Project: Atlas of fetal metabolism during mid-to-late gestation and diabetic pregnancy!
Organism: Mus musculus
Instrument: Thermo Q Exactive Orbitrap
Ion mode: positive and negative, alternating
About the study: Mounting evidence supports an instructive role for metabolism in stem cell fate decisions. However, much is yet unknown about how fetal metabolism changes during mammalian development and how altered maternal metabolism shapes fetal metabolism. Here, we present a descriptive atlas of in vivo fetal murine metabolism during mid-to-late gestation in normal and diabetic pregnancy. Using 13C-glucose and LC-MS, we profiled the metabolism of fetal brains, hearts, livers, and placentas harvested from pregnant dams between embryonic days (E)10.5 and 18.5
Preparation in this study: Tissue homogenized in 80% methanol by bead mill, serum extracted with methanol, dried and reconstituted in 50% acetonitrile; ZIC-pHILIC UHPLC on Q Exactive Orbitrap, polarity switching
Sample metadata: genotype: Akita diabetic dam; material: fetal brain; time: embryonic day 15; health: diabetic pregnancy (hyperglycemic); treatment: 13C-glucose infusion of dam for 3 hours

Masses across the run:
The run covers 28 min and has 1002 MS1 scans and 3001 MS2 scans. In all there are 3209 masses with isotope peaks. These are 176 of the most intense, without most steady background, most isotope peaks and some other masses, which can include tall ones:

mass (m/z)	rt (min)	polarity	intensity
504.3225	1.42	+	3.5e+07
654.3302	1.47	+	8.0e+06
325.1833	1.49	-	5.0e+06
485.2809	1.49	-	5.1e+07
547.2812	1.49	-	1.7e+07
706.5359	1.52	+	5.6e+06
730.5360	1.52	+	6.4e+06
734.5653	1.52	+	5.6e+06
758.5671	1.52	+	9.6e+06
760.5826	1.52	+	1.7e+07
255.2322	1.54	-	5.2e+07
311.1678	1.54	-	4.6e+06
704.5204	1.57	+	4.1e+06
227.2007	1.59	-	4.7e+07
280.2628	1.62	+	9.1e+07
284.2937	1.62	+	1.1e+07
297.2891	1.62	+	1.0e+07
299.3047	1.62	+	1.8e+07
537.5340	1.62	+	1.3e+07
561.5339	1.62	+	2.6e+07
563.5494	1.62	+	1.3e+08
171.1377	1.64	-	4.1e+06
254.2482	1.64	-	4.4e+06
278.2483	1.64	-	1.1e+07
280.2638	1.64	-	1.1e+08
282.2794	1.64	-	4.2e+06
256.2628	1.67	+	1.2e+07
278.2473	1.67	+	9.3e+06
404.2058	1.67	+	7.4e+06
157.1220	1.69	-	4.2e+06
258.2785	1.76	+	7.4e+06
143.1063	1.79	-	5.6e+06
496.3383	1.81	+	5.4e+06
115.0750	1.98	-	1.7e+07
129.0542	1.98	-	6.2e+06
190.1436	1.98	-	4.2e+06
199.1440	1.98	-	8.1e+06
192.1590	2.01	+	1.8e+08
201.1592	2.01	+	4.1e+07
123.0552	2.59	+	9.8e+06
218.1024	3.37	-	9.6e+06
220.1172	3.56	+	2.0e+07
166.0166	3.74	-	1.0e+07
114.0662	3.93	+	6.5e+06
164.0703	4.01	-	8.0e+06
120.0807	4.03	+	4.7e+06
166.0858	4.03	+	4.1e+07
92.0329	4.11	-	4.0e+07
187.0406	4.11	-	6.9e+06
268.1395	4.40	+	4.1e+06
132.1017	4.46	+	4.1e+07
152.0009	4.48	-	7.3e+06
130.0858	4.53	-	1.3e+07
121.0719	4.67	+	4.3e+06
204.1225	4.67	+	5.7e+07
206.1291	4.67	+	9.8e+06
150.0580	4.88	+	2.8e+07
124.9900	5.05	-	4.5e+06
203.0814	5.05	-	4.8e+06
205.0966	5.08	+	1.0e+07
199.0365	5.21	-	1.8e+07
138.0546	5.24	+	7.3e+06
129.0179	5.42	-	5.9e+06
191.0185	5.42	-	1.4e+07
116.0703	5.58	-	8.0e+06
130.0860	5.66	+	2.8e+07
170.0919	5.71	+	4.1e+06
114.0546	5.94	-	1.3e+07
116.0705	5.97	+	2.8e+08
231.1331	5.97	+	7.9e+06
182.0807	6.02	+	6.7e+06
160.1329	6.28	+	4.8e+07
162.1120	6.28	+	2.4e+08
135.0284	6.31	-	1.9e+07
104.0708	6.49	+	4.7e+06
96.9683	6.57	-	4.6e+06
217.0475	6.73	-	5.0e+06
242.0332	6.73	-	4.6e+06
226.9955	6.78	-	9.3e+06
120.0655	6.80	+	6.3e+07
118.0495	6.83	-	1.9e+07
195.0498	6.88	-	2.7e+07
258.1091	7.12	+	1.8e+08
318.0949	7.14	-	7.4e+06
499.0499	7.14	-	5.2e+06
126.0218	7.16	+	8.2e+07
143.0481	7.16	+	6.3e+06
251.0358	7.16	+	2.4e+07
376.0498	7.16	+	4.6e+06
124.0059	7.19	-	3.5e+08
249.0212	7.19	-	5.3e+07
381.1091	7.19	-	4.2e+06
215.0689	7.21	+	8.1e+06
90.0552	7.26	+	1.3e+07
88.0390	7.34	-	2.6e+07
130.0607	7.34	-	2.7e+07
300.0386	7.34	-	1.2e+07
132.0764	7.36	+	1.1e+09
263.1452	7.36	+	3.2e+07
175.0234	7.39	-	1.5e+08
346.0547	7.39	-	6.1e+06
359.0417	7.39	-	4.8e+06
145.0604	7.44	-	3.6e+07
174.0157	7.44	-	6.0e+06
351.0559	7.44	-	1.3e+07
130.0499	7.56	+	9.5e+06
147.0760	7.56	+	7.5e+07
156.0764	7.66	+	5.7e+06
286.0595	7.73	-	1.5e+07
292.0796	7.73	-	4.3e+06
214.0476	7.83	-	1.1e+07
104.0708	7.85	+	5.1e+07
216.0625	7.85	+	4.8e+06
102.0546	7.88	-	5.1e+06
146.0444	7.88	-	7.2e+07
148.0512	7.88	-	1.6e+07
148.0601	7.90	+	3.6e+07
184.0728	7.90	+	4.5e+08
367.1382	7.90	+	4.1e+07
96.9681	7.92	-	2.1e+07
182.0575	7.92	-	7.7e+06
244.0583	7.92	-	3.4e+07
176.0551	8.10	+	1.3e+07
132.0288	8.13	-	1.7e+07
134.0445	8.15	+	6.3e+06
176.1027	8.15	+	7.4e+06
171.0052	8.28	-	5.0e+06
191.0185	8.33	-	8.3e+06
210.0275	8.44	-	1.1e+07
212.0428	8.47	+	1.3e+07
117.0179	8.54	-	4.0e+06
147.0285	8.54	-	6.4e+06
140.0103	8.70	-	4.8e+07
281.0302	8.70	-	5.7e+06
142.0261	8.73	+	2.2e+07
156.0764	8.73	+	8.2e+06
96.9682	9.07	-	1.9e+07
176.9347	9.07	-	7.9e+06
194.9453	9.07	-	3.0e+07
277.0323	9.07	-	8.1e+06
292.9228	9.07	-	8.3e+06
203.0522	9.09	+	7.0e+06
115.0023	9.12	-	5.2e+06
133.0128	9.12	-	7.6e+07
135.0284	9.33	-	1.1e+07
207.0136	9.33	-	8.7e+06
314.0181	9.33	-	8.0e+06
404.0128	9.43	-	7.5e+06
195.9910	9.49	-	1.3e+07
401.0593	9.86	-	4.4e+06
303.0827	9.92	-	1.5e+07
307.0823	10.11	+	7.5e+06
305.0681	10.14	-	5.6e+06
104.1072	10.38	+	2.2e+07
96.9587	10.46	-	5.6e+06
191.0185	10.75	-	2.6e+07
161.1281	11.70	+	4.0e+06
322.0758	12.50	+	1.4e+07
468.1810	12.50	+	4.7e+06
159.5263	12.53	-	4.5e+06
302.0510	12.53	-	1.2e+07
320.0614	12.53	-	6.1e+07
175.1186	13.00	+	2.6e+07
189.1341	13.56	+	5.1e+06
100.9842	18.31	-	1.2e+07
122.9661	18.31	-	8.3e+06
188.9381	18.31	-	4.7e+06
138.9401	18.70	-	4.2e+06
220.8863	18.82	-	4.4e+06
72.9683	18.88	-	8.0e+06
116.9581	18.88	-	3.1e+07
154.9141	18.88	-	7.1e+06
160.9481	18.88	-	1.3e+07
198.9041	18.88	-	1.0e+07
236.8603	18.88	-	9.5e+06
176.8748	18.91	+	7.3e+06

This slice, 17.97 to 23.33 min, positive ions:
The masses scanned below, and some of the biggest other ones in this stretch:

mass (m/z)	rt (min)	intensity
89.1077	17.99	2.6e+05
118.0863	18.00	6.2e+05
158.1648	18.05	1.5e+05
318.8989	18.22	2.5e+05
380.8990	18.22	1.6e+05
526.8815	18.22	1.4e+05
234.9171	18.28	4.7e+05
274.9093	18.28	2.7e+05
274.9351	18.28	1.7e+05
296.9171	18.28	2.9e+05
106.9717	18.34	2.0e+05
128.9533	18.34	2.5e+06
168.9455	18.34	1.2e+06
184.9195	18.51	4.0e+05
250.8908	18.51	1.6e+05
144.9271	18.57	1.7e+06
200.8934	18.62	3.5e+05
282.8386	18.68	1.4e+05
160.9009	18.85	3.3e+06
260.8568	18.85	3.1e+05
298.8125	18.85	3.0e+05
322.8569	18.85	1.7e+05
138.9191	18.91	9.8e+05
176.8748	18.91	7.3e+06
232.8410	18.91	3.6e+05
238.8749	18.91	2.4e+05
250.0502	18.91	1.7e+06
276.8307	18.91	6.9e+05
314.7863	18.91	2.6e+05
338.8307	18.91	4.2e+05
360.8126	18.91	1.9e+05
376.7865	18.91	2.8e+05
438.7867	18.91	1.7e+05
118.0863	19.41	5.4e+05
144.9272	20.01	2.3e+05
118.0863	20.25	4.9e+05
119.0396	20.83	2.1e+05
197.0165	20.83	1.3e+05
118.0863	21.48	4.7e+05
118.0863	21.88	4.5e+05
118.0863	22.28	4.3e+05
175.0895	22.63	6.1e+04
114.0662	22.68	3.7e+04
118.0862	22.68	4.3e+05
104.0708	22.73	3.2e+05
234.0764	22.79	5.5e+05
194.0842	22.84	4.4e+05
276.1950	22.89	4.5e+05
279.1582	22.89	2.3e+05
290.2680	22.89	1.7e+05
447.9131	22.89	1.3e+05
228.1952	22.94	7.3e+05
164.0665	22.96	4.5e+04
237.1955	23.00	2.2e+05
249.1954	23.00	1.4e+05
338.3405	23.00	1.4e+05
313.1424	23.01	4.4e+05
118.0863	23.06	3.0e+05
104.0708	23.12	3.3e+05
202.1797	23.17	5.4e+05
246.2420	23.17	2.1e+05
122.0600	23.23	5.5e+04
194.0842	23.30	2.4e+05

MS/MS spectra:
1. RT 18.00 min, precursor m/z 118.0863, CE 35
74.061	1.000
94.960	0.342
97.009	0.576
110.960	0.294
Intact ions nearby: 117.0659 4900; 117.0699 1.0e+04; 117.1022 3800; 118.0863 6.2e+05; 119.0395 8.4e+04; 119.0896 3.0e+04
Composition C5H12NO2+; not identified further. A better scan would help confirm this. Much of the strong signal is not assigned to this ion.

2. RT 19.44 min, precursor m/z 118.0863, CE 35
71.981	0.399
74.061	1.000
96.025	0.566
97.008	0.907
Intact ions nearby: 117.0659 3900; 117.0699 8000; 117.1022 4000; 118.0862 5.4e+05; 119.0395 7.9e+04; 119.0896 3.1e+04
Tentative composition C5H12NO2+. A better scan would help confirm this. Much of the strong signal is not assigned to this ion.

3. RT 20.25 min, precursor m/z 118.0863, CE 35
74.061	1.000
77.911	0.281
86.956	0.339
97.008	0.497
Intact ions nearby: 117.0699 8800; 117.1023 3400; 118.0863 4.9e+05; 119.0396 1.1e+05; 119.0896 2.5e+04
Composition C5H12NO2+; not identified further. A better scan would help confirm this. Much of the strong signal is not assigned to this ion.

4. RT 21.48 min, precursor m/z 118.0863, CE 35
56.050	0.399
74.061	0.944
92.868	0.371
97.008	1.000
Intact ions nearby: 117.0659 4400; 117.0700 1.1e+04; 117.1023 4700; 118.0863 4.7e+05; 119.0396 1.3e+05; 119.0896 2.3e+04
Composition C5H12NO2+; not identified further. A better scan would help confirm this. Much of the strong signal is not assigned to this ion.

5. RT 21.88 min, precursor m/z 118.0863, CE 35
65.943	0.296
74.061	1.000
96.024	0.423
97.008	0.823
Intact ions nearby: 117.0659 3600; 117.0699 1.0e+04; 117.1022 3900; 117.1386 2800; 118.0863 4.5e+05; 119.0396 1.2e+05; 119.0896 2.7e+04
Tentative composition C5H12NO2+. A better scan would help confirm this. Much of the strong signal is not assigned to this ion.

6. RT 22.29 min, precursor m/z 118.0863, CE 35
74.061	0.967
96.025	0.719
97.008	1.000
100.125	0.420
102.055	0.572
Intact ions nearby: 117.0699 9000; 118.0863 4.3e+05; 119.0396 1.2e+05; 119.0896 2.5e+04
Tentative composition C5H12NO2+. Much of the strong signal is not assigned to this ion.

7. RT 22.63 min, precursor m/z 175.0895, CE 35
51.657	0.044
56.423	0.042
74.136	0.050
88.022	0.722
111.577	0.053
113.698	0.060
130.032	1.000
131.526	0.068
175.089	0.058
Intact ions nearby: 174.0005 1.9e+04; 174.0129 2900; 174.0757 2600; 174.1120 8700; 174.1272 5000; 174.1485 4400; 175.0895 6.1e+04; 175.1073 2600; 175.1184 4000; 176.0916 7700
Tentatively N,N-dimethylmorpholine-4-carbothioamide, CN(C)C(=S)N1CCOCC1 (C7H14N2OS, [M+H]+). (p = 0.59).
Peak formulas, by exact mass:
- 88.022: C3H6NS+
- 130.032: C5H8NOS+
- 175.089: precursor
Chance of each structure for C7H14N2OS [M+H]+:
- 0.59 N,N-dimethylmorpholine-4-carbothioamide, CN(C)C(=S)N1CCOCC1
- 0.41 something else

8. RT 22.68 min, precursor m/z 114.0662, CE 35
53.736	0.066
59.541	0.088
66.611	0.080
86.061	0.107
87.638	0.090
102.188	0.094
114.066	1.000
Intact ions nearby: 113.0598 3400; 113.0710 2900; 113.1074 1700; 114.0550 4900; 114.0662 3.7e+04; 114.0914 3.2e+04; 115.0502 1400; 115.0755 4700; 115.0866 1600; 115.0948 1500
Tentative composition C4H8N3O+. A better scan would help confirm this. The spectrum may be mixed.

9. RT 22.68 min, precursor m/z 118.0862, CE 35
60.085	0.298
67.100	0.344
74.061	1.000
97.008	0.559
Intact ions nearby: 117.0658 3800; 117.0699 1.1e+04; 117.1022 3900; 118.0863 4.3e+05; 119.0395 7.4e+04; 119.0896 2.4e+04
Tentative composition C5H12NO2+. Much of the strong signal is not assigned to this ion.

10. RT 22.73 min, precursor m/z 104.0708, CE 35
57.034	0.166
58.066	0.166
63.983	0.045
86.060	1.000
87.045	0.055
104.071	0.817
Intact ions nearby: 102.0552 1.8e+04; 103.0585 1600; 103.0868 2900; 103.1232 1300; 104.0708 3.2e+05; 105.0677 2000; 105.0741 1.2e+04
Tentatively 3-aminoisobutanoic acid, CC(CN)C(=O)O (C4H9NO2, [M+H]+). (p = 0.62).
Peak formulas, by exact mass:
- 57.034: C3H5O+
- 58.066: C3H8N+
- 86.060: C4H8NO+
- 87.045: C4H7O2+
- 104.071: precursor
Chance of each structure for C4H9NO2 [M+H]+:
- 0.62 3-aminoisobutanoic acid, CC(CN)C(=O)O
- 0.38 something else

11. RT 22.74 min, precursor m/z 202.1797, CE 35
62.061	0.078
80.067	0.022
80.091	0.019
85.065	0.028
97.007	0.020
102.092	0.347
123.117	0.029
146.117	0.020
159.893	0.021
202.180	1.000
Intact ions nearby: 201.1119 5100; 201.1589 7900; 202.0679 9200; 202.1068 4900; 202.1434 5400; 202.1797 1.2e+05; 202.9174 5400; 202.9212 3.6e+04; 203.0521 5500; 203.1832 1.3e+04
Likely 4-Hydroxy-1-(2-hydroxyethyl)-2,2,6,6-tetramethylpiperidine, CC1(C)CC(O)CC(C)(C)N1CCO (C11H23NO2, [M+H]+). (p = 0.77).
Peak formulas, by exact mass:
- 62.061: C2H8NO+
- 85.065: C5H9O+
- 102.092: C5H12NO+
- 123.117: C9H15+
- 146.117: C7H16NO2+
- 202.180: precursor
Chance of each structure for C11H23NO2 [M+H]+:
- 0.77 4-Hydroxy-1-(2-hydroxyethyl)-2,2,6,6-tetramethylpiperidine, CC1(C)CC(O)CC(C)(C)N1CCO
- 0.04 1-(2-hydroxyethyl)-2,2,5,6-tetramethylpiperidin-4-ol, CC1C(O)CC(C)(C)N(CCO)C1C
- 0.04 1-(2-hydroxyethyl)-2,2,5,5-tetramethylpiperidin-4-ol, CC1(C)CN(CCO)C(C)(C)CC1O
- 0.15 something else

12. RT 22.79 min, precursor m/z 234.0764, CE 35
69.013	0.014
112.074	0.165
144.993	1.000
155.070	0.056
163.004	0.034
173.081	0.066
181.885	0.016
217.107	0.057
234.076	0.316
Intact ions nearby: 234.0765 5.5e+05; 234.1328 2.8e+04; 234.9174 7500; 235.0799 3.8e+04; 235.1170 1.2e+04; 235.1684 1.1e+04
Tentatively C[N+](C)(CCO)CCCS(=O)(=O)[O-] (C7H17NO4S, [M+Na]+). (p = 0.59). Likely class: Organic sulfonic acids and derivatives.
Peak formulas, by exact mass:
- 112.074: C4H11NNaO+
- 144.993: C3H6NaO3S+
- 234.076: precursor
Chance of each structure for C7H17NO4S [M+Na]+:
- 0.59 C[N+](C)(CCO)CCCS(=O)(=O)[O-]
- 0.41 something else

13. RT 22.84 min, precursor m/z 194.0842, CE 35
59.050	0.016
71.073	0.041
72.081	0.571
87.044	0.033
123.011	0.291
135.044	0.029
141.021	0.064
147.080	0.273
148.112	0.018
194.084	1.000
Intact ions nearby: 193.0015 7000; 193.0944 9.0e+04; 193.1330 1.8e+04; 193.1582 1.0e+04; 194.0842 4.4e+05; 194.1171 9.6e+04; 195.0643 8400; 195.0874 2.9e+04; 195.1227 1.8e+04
Tentative composition C7H16NO3S+. (p = 0.77).
Peak formulas, by exact mass:
- 72.081: C4H10N+
- 87.044: C4H7O2+
- 123.011: C3H7O3S+
- 194.084: precursor

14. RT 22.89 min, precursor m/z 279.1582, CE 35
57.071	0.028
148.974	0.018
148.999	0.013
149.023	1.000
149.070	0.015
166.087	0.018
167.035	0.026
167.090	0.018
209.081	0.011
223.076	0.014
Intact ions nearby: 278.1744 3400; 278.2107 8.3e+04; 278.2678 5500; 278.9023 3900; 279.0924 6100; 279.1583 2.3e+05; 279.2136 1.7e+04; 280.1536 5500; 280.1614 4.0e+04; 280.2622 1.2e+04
Tentatively MEHP, CCCCC(CC)COC(=O)c1ccccc1C(=O)O (C16H22O4, [M+H]+). (p = 0.65).
Peak formulas, by exact mass:
- 149.023: C8H5O3+
Chance of each structure for C16H22O4 [M+H]+:
- 0.65 MEHP, CCCCC(CC)COC(=O)c1ccccc1C(=O)O
- 0.04 Octyl hydrogen phthalate, CCCCCCCCOC(=O)c1ccccc1C(=O)O
- 0.31 something else

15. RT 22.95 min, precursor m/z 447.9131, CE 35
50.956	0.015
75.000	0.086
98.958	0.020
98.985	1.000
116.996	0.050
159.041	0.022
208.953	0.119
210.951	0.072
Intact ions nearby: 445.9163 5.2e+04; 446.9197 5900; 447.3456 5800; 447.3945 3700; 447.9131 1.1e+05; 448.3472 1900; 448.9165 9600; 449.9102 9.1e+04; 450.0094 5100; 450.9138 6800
Likely inorganic or metal-containing ion. (p = 0.80)

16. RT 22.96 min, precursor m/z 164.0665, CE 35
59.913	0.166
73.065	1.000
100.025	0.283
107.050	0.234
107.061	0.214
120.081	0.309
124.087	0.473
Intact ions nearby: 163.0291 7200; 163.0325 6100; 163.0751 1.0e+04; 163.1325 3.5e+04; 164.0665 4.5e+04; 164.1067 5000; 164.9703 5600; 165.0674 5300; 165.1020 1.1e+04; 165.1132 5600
No confident match or formula.

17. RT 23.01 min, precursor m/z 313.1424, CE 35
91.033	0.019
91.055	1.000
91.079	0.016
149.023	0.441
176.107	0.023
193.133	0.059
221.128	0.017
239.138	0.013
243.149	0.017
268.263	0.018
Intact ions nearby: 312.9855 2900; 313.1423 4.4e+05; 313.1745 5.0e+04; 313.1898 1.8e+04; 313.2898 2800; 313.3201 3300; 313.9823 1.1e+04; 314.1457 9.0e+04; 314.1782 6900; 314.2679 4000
[M+H]+ of C19H20O4; probably Benzyl butyl phthalate, CCCCOC(=O)c1ccccc1C(=O)OCc1ccccc1 or a near isomer. (p = 0.86). Likely class: Benzene and substituted derivatives.
Peak formulas, by exact mass:
- 91.055: C7H7+
- 149.023: C8H5O3+

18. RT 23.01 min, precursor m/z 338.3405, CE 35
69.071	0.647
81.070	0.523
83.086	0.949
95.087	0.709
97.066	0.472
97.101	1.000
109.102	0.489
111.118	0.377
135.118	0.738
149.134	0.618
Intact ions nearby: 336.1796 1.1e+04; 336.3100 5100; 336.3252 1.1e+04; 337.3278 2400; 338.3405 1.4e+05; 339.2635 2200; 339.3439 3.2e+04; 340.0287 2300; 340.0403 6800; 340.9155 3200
Ion C22H44NO+, likely [M+H]+ of C22H43NO; structure open. (p = 0.91). Likely class: Fatty Acyls. A better scan would help confirm this.
Peak formulas, by exact mass:
- 69.071: C5H9+
- 81.070: C6H9+
- 83.086: C6H11+
- 95.087: C7H11+
- 97.101: C7H13+
- 109.102: C8H13+
- 111.118: C8H15+
- 135.118: C10H15+

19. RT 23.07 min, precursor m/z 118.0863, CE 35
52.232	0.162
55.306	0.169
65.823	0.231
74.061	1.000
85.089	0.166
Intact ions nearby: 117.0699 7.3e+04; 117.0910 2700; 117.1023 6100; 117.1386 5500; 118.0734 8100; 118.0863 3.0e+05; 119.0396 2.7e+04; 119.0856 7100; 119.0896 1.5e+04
Composition C5H12NO2+; not identified further. A better scan would help confirm this. (p = 0.97).
Peak formulas, by exact mass:
- 74.061: C3H8NO+

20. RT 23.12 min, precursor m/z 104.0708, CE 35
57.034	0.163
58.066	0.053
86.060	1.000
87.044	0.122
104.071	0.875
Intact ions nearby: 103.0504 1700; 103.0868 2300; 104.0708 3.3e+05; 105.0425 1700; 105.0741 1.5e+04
Tentatively 3-aminoisobutanoic acid, CC(CN)C(=O)O (C4H9NO2, [M+H]+). (p = 0.62).
Peak formulas, by exact mass:
- 57.034: C3H5O+
- 58.066: C3H8N+
- 86.060: C4H8NO+
- 87.044: C4H7O2+
- 104.071: precursor
Chance of each structure for C4H9NO2 [M+H]+:
- 0.62 3-aminoisobutanoic acid, CC(CN)C(=O)O
- 0.38 something else

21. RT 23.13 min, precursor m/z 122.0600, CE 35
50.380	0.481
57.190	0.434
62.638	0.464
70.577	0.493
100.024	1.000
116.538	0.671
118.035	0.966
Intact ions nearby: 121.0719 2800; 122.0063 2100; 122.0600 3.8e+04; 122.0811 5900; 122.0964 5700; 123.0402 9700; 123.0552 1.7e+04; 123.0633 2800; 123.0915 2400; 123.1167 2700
Tentative composition C7H8NO+. A better scan would help confirm this. Much of the strong signal is not assigned to this ion.

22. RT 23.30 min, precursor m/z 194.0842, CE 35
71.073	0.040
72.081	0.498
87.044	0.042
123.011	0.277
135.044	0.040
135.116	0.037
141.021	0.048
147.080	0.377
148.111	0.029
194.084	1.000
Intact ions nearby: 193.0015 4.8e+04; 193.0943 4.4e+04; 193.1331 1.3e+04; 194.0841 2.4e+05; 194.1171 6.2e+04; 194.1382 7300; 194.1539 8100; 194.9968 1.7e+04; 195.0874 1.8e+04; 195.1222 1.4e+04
Ion C7H16NO3S+, likely [M+H-H2O]+ of C7H17NO4S; structure open. A better scan would help confirm this. (p = 0.71).
Peak formulas, by exact mass:
- 72.081: C4H10N+
- 87.044: C4H7O2+
- 123.011: C3H7O3S+
- 194.084: precursor
Chance of each structure for C7H17NO4S [M+H-H2O]+:
- 0.32 3-[2-hydroxypropyl(methyl)amino]propane-1-sulfonic acid, CC(O)CN(C)CCCS(=O)(=O)O
- 0.68 something else

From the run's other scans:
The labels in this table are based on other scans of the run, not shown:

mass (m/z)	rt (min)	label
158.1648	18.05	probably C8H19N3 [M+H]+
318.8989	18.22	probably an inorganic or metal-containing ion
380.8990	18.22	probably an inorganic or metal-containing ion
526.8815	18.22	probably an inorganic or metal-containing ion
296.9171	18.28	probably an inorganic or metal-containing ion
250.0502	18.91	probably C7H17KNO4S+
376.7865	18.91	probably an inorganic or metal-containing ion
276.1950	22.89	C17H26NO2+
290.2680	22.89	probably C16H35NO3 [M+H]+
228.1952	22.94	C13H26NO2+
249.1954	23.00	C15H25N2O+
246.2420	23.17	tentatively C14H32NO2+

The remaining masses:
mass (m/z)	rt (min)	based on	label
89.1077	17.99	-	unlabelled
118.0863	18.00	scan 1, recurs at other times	probably C5H12NO2+ (the spectrum may be mixed) (perhaps background, or a peak's tail)
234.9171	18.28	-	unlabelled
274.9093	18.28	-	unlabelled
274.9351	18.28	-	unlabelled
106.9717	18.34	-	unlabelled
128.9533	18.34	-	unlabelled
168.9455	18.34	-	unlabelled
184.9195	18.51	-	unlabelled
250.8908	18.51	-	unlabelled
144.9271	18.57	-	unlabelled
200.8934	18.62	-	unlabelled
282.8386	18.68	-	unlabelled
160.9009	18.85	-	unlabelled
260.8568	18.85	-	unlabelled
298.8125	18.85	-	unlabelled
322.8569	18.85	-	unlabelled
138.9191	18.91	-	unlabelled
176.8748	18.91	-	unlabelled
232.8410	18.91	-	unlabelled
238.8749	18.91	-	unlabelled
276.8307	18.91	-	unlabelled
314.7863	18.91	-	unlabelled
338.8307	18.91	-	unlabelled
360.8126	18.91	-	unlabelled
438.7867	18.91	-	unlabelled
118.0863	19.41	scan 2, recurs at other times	tentatively C5H12NO2+ (the spectrum may be mixed) (perhaps background, or a peak's tail)
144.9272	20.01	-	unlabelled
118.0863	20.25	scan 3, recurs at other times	probably C5H12NO2+ (the spectrum may be mixed) (perhaps background, or a peak's tail)
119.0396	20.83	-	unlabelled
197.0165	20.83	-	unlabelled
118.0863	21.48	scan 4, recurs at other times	probably C5H12NO2+ (the spectrum may be mixed) (perhaps background, or a peak's tail)
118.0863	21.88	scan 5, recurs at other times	tentatively C5H12NO2+ (the spectrum may be mixed) (perhaps background, or a peak's tail)
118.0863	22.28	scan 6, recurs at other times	tentatively C5H12NO2+ (the spectrum may be mixed) (perhaps background, or a peak's tail)
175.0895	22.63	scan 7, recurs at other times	tentatively N,N-dimethylmorpholine-4-carbothioamide, C7H14N2OS [M+H]+ (perhaps background, or a peak's tail)
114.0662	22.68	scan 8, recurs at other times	tentatively C4H8N3O+ (the spectrum may be mixed) (perhaps background, or a peak's tail)
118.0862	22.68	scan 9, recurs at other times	tentatively C5H12NO2+ (the spectrum may be mixed) (perhaps background, or a peak's tail)
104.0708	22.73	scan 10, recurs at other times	tentatively 3-aminoisobutanoic acid, C4H9NO2 [M+H]+ (perhaps background, or a peak's tail)
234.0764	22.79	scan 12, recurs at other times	tentatively C[N+](C)(CCO)CCCS(=O)(=O)[O-], C7H17NO4S [M+Na]+, usually a lab contaminant (perhaps background, or a peak's tail)
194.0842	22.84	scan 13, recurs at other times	tentatively C7H16NO3S+ (perhaps background, or a peak's tail)
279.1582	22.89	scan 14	tentatively MEHP, C16H22O4 [M+H]+, usually a lab contaminant
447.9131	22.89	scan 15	probably an inorganic or metal-containing ion
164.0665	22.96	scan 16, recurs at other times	unlabelled (perhaps background, or a peak's tail)
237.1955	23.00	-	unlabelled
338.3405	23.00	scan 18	probably C22H43NO [M+H]+
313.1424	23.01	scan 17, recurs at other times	likely Benzyl butyl phthalate or an isomer, C19H20O4 [M+H]+, usually a lab contaminant (perhaps background, or a peak's tail)
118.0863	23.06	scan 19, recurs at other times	probably C5H12NO2+ (perhaps background, or a peak's tail)
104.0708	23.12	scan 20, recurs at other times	tentatively 3-aminoisobutanoic acid, C4H9NO2 [M+H]+ (perhaps background, or a peak's tail)
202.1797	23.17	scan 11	likely 4-Hydroxy-1-(2-hydroxyethyl)-2,2,6,6-tetramethylpiperidine, C11H23NO2 [M+H]+, usually a lab contaminant
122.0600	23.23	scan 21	tentatively C7H8NO+ (the spectrum may be mixed)
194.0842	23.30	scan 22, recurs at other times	probably C7H17NO4S [M+H-H2O]+ (perhaps background, or a peak's tail)